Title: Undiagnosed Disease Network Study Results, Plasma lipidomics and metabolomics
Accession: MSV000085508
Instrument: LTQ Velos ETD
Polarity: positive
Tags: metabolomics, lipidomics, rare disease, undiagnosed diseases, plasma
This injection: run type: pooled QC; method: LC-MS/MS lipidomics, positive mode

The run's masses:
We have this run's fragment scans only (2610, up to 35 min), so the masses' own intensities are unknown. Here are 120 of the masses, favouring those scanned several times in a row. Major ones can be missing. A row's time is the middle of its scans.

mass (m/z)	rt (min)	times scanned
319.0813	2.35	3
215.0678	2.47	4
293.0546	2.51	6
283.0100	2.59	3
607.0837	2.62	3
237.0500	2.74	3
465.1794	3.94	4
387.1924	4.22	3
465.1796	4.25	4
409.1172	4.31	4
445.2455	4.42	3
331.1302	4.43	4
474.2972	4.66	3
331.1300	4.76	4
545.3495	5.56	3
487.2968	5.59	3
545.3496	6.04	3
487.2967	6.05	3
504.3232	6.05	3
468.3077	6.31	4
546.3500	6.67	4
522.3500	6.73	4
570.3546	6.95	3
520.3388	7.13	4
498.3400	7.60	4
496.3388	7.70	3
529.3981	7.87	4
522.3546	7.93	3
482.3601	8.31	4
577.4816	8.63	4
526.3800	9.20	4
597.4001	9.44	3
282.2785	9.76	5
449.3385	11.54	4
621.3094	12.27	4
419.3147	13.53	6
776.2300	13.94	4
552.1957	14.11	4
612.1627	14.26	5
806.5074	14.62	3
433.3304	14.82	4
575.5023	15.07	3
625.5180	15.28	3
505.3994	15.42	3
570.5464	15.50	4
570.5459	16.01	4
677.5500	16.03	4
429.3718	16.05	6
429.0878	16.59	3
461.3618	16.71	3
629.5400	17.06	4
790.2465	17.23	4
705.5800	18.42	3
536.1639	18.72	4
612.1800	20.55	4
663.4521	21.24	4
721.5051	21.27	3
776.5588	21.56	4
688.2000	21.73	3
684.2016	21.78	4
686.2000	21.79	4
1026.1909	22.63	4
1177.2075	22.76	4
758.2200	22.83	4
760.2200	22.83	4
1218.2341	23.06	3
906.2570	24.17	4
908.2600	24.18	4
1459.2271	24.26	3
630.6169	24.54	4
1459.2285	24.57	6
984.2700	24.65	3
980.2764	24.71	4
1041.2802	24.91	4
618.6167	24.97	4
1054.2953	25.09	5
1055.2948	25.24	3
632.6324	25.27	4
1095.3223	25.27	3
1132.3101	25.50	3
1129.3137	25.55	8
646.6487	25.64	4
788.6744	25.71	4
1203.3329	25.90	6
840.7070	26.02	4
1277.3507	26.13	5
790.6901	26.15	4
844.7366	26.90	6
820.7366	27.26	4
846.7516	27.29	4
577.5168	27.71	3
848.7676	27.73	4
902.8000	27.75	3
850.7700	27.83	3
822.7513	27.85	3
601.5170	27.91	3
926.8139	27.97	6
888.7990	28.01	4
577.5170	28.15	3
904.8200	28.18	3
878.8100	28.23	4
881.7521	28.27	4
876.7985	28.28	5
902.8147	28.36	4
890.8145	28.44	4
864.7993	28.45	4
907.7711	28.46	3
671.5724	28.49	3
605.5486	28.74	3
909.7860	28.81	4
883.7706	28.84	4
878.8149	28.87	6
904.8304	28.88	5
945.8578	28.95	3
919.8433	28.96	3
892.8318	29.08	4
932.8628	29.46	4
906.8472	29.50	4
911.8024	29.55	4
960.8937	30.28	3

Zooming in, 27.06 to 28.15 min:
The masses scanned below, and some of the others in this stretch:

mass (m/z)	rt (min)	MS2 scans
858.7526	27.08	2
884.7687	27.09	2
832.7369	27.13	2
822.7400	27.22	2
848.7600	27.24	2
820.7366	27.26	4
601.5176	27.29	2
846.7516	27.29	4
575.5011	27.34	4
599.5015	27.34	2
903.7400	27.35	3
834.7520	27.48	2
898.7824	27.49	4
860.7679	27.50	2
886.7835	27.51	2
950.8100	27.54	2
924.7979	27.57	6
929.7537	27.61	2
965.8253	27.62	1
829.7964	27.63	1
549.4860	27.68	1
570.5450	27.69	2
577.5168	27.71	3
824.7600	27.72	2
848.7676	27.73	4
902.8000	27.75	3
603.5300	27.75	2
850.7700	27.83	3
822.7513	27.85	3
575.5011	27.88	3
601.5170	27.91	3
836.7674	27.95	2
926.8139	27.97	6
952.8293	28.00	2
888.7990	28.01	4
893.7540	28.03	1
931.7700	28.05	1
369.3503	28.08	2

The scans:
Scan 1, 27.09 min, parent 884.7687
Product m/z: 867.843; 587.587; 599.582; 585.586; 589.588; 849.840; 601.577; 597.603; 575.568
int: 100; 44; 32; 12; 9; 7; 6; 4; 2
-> Tentative composition C56H102NO6+. Much of the strong signal is not assigned to this ion.

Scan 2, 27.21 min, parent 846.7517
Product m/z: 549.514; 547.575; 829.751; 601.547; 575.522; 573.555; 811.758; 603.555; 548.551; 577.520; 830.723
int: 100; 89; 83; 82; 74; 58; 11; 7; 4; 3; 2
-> The ion is C53H100NO6+. A better scan would help confirm this.

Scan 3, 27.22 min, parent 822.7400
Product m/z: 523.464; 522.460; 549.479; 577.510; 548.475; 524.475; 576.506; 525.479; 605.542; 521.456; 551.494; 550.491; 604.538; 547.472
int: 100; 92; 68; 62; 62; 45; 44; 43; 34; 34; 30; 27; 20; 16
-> Tentative composition C51H98NO6+. What was isolated is the M+2 isotope of that ion.

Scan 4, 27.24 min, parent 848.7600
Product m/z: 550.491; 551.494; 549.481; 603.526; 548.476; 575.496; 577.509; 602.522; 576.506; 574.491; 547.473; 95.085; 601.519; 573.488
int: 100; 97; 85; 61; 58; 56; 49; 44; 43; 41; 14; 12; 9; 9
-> The ion is C53H100NO6+. What was isolated is the M+2 isotope of that ion.

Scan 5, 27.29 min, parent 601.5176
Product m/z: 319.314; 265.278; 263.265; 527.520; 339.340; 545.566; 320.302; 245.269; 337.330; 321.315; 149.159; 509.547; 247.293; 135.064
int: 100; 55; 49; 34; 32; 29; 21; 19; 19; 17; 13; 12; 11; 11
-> Tentative composition C39H69O4+. A better scan would help confirm this.

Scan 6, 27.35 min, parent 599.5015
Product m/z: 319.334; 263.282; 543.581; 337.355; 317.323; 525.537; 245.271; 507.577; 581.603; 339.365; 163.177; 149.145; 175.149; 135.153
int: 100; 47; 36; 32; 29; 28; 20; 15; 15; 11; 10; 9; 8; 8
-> Tentative composition C39H67O4+.

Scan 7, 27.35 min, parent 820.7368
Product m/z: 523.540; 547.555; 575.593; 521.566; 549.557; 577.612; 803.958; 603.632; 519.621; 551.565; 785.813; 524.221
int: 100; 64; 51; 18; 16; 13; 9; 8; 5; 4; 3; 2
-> The ion is C51H98NO6+. A better scan would help confirm this.

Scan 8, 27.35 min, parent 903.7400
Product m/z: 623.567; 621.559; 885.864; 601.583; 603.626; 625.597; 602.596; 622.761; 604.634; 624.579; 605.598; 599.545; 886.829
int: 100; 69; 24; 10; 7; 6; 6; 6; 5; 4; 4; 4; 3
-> The ion is C57H100NaO6+. A better scan would help confirm this.

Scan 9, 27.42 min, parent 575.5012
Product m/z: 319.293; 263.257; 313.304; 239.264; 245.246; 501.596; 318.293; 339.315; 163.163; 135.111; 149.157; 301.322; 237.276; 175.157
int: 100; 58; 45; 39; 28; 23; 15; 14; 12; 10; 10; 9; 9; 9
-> The ion is C37H67O4+. A better scan would help confirm this.

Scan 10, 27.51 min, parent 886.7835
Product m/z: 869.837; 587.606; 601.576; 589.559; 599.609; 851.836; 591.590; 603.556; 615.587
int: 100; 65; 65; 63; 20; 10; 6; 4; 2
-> The ion is C56H104NO6+. A better scan would help confirm this.

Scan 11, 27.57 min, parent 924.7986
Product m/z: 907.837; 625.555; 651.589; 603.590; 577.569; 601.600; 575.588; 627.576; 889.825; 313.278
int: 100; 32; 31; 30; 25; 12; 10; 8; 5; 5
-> Tentative composition C59H106NO6+.

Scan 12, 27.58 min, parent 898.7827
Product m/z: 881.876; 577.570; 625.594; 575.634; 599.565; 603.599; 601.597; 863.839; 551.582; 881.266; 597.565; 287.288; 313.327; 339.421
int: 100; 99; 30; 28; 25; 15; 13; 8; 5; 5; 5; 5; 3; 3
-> The ion is C57H104NO6+. A better scan would help confirm this.

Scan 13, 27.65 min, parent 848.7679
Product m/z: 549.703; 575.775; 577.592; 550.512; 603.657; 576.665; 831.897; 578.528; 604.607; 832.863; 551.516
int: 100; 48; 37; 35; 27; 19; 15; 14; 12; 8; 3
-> The ion is C53H102NO6+. A better scan would help confirm this.

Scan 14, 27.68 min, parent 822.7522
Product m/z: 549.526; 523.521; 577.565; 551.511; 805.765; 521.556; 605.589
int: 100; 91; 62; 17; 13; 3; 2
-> The ion is C51H100NO6+. A better scan would help confirm this.

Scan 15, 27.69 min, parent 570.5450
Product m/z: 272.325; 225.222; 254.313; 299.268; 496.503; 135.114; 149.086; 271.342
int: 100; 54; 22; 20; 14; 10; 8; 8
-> Tentative composition C35H72NO4+.

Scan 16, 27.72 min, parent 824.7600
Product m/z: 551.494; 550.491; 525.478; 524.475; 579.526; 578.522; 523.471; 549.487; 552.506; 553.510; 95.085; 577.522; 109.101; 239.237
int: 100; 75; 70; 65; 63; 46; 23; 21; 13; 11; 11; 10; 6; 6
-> Tentative composition C51H100NO6+. What was isolated is the M+2 isotope of that ion.

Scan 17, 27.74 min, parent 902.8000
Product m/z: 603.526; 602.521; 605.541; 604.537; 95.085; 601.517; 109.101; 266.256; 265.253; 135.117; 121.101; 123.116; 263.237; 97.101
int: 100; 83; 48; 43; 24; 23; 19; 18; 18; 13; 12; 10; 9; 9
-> Small ions: 135.117 C10H15+, 123.116 C9H15+, 121.101 C9H13+, 109.101 C8H13+, 97.101 C7H13+, 95.085 C7H11+. Formula: undetermined. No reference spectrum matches.

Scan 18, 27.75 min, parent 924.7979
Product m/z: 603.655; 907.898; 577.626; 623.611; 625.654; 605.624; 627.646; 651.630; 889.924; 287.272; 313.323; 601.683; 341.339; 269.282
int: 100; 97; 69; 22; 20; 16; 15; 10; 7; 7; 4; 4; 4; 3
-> Tentative composition C59H106NO6+.

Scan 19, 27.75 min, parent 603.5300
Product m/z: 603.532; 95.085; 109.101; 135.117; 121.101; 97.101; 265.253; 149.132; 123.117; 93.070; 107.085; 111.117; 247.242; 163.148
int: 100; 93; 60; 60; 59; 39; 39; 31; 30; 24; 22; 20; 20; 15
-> The ion is C39H71O4+. (p = 1.00). Class: Glycerolipids.
Assigned peaks:
- 93.070 C7H9+
- 95.085 C7H11+
- 97.101 C7H13+
- 107.085 C8H11+
- 109.101 C8H13+
- 111.117 C8H15+
- 121.101 C9H13+
- 123.117 C9H15+
- 135.117 C10H15+
- 149.132 C11H17+
- 163.148 C12H19+
- 247.242 C18H31+
- 265.253 C18H33O+
- 603.532 C39H71O4+ (precursor)

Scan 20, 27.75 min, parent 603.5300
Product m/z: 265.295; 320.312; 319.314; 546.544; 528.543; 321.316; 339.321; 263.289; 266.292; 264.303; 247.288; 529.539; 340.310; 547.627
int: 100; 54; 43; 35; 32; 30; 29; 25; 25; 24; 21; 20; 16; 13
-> Tentative composition C39H71O4+. A better scan would help confirm this.

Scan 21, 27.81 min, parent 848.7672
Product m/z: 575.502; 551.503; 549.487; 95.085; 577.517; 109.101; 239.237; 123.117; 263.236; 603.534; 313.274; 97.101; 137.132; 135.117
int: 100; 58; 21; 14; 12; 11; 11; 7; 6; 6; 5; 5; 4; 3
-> [M+NH4]+ of TG 50:2, C53H98O6 (rule-based lipid annotation).
Assigned peaks:
- 95.085 C7H11+
- 97.101 C7H13+
- 109.101 C8H13+
- 123.117 C9H15+
- 239.237 C16H31O+
- 263.236 C18H31O+
- 313.274 C19H37O3+
- 549.487 C35H65O4+
- 551.503 C35H67O4+
- 575.502 C37H67O4+
- 577.517 C37H69O4+
- 603.534 C39H71O4+

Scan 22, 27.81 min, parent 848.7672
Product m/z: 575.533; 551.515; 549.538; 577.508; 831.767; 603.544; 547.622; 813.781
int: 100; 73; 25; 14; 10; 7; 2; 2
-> The ion is C53H102NO6+. A better scan would help confirm this. Much of the strong signal is not assigned to this ion.

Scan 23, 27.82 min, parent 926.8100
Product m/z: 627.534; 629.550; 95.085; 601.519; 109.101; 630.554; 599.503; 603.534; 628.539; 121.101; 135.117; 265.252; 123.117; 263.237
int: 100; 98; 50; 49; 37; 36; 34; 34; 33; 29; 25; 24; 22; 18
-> Lipid: TG 56:5 (C59H104O6, [M+NH4]+).
Assigned peaks:
- 95.085 C7H11+
- 109.101 C8H13+
- 121.101 C9H13+
- 123.117 C9H15+
- 135.117 C10H15+
- 263.237 C18H31O+
- 265.252 C18H33O+
- 599.503 C39H67O4+
- 601.519 C39H69O4+
- 603.534 C39H71O4+
- 627.534 C41H71O4+
- 629.550 C41H73O4+

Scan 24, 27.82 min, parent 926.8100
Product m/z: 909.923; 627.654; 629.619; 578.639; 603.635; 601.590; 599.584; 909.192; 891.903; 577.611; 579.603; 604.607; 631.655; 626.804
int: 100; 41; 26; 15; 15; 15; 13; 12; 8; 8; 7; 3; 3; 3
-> Tentative composition C59H106NO6+. What was isolated is the M+2 isotope of that ion.

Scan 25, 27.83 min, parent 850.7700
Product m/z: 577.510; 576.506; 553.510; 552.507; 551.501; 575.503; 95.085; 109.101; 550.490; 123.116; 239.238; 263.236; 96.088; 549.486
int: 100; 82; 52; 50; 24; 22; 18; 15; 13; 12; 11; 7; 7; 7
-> Small ions: 123.116 C9H15+, 109.101 C8H13+, 95.085 C7H11+. Formula: undetermined. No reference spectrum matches.

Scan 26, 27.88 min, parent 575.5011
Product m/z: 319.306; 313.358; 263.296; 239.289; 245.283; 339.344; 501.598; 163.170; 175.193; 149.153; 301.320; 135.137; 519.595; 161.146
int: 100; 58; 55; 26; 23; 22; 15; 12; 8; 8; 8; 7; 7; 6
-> The ion is C37H67O4+. A better scan would help confirm this.

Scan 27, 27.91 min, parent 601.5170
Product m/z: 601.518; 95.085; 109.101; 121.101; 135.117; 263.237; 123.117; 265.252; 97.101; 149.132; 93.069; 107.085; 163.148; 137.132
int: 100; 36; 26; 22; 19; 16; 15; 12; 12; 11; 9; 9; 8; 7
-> Tentative composition C39H69O4+. (p = 0.85).
Assigned peaks:
- 93.069 C7H9+
- 95.085 C7H11+
- 97.101 C7H13+
- 107.085 C8H11+
- 109.101 C8H13+
- 121.101 C9H13+
- 123.117 C9H15+
- 135.117 C10H15+
- 137.132 C10H17+
- 149.132 C11H17+
- 163.148 C12H19+
- 263.237 C18H31O+
- 265.252 C18H33O+
- 601.518 C39H69O4+ (precursor)

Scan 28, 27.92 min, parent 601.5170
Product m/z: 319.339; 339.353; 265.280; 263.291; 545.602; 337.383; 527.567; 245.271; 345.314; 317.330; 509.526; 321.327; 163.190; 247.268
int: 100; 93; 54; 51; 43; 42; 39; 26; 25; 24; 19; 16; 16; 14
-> Tentative composition C39H69O4+.

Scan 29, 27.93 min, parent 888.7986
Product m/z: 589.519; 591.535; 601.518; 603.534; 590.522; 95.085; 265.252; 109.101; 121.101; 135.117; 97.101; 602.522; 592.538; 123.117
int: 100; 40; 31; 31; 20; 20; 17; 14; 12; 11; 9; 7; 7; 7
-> triacylglycerol; TG 53:3; C56H102O6; [M+NH4]+.
Assigned peaks:
- 95.085 C7H11+
- 97.101 C7H13+
- 109.101 C8H13+
- 121.101 C9H13+
- 123.117 C9H15+
- 135.117 C10H15+
- 265.252 C18H33O+
- 589.519 C38H69O4+
- 591.535 C38H71O4+
- 601.518 C39H69O4+
- 603.534 C39H71O4+

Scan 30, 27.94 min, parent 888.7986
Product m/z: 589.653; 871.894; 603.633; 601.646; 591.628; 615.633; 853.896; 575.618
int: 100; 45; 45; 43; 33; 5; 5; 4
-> Tentative composition C56H106NO6+. A better scan would help confirm this. (p = 0.77)

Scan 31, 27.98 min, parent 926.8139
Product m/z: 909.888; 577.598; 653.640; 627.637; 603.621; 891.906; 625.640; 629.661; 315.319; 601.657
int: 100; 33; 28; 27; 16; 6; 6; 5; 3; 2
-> Tentative composition C59H108NO6+.

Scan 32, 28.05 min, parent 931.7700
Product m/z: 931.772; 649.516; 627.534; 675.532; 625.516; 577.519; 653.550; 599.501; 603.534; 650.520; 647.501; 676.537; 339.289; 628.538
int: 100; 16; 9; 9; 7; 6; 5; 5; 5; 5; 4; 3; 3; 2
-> This mass peaks at the same time as that of scan 23, and the two masses fit one molecule, C59H104O6, as [M+NH4]+ there and [M+Na]+ here. The ion is then C59H104NaO6+.
Assigned peaks:
- 339.289 C21H39O3+
- 577.519 C37H69O4+
- 647.501 C41H68NaO4+
- 675.532 C43H72NaO4+
- 931.772 C59H104NaO6+ (precursor)

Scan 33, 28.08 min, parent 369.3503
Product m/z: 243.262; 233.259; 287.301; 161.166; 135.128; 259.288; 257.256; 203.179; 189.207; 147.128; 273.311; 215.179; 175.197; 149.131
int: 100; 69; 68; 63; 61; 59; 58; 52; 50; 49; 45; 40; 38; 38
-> Tentative composition C27H45+. A better scan would help confirm this. Much of the strong signal is not assigned to this ion.

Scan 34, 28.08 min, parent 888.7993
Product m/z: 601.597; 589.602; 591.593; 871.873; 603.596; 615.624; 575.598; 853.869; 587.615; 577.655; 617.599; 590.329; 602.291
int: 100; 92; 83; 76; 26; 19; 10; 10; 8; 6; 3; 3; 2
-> Tentative composition C56H106NO6+. A better scan would help confirm this.

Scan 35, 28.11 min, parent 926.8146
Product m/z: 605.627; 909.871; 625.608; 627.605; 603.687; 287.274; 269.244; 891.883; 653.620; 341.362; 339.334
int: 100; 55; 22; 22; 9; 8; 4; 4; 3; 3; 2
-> Tentative composition C59H108NO6+. A better scan would help confirm this.

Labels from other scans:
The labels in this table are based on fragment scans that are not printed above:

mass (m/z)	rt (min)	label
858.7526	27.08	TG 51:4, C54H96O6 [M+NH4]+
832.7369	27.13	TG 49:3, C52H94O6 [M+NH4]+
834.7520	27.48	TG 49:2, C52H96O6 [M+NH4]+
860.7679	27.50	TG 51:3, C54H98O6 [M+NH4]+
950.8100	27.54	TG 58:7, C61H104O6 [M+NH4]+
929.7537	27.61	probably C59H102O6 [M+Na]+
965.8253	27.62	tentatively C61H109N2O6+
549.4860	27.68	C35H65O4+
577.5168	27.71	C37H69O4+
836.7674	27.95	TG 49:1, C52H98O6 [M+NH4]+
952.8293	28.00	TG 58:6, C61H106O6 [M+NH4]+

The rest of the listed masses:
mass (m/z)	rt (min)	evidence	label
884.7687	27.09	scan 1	tentatively C56H102NO6+ (the spectrum may be mixed)
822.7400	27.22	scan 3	perhaps an isotope peak of C51H98NO6+
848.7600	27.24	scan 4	perhaps an isotope peak of C53H100NO6+
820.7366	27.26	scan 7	probably C51H98NO6+
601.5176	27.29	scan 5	tentatively C39H69O4+
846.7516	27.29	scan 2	probably C53H100NO6+
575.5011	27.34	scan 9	probably C37H67O4+
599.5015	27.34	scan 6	tentatively C39H67O4+
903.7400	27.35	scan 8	probably C57H100NaO6+
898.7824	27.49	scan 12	probably C57H104NO6+
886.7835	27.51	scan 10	probably C56H104NO6+
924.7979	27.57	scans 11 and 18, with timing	probably [M+NH4]+ of the molecule that gives 929.7537 (C59H102O6)
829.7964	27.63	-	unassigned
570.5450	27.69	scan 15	tentatively C35H72NO4+
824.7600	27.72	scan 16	perhaps an isotope peak of C51H100NO6+
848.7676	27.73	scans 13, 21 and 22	TG 50:2, C53H98O6 [M+NH4]+
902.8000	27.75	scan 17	unassigned
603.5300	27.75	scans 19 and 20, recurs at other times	C39H71O4+ (perhaps background, or a peak's tail)
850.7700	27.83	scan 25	unassigned
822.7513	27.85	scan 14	probably C51H100NO6+
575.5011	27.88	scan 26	probably C37H67O4+
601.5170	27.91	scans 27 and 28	tentatively C39H69O4+
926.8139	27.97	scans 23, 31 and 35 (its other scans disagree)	TG 56:5, C59H104O6 [M+NH4]+
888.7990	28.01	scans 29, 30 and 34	TG 53:3, C56H102O6 [M+NH4]+
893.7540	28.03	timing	probably [M+Na]+ of the molecule that gives 888.7990 (TG 53:3)
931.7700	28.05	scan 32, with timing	probably [M+Na]+ of the molecule that gives 926.8139 (TG 56:5)
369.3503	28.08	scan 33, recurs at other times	tentatively C27H45+ (the spectrum may be mixed) (perhaps background, or a peak's tail)

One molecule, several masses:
- At 27.61 min, 2 masses probably come from one molecule, C59H102O6: 929.7537 [M+Na]+ and 924.7979 [M+NH4]+.
- At 27.97 min, 2 masses probably come from one molecule, TG 56:5 (C59H104O6): 926.8139 [M+NH4]+ and 931.7700 [M+Na]+.
- At 28.01 min, 2 masses probably come from one molecule, TG 53:3 (C56H102O6): 888.7990 [M+NH4]+ and 893.7540 [M+Na]+.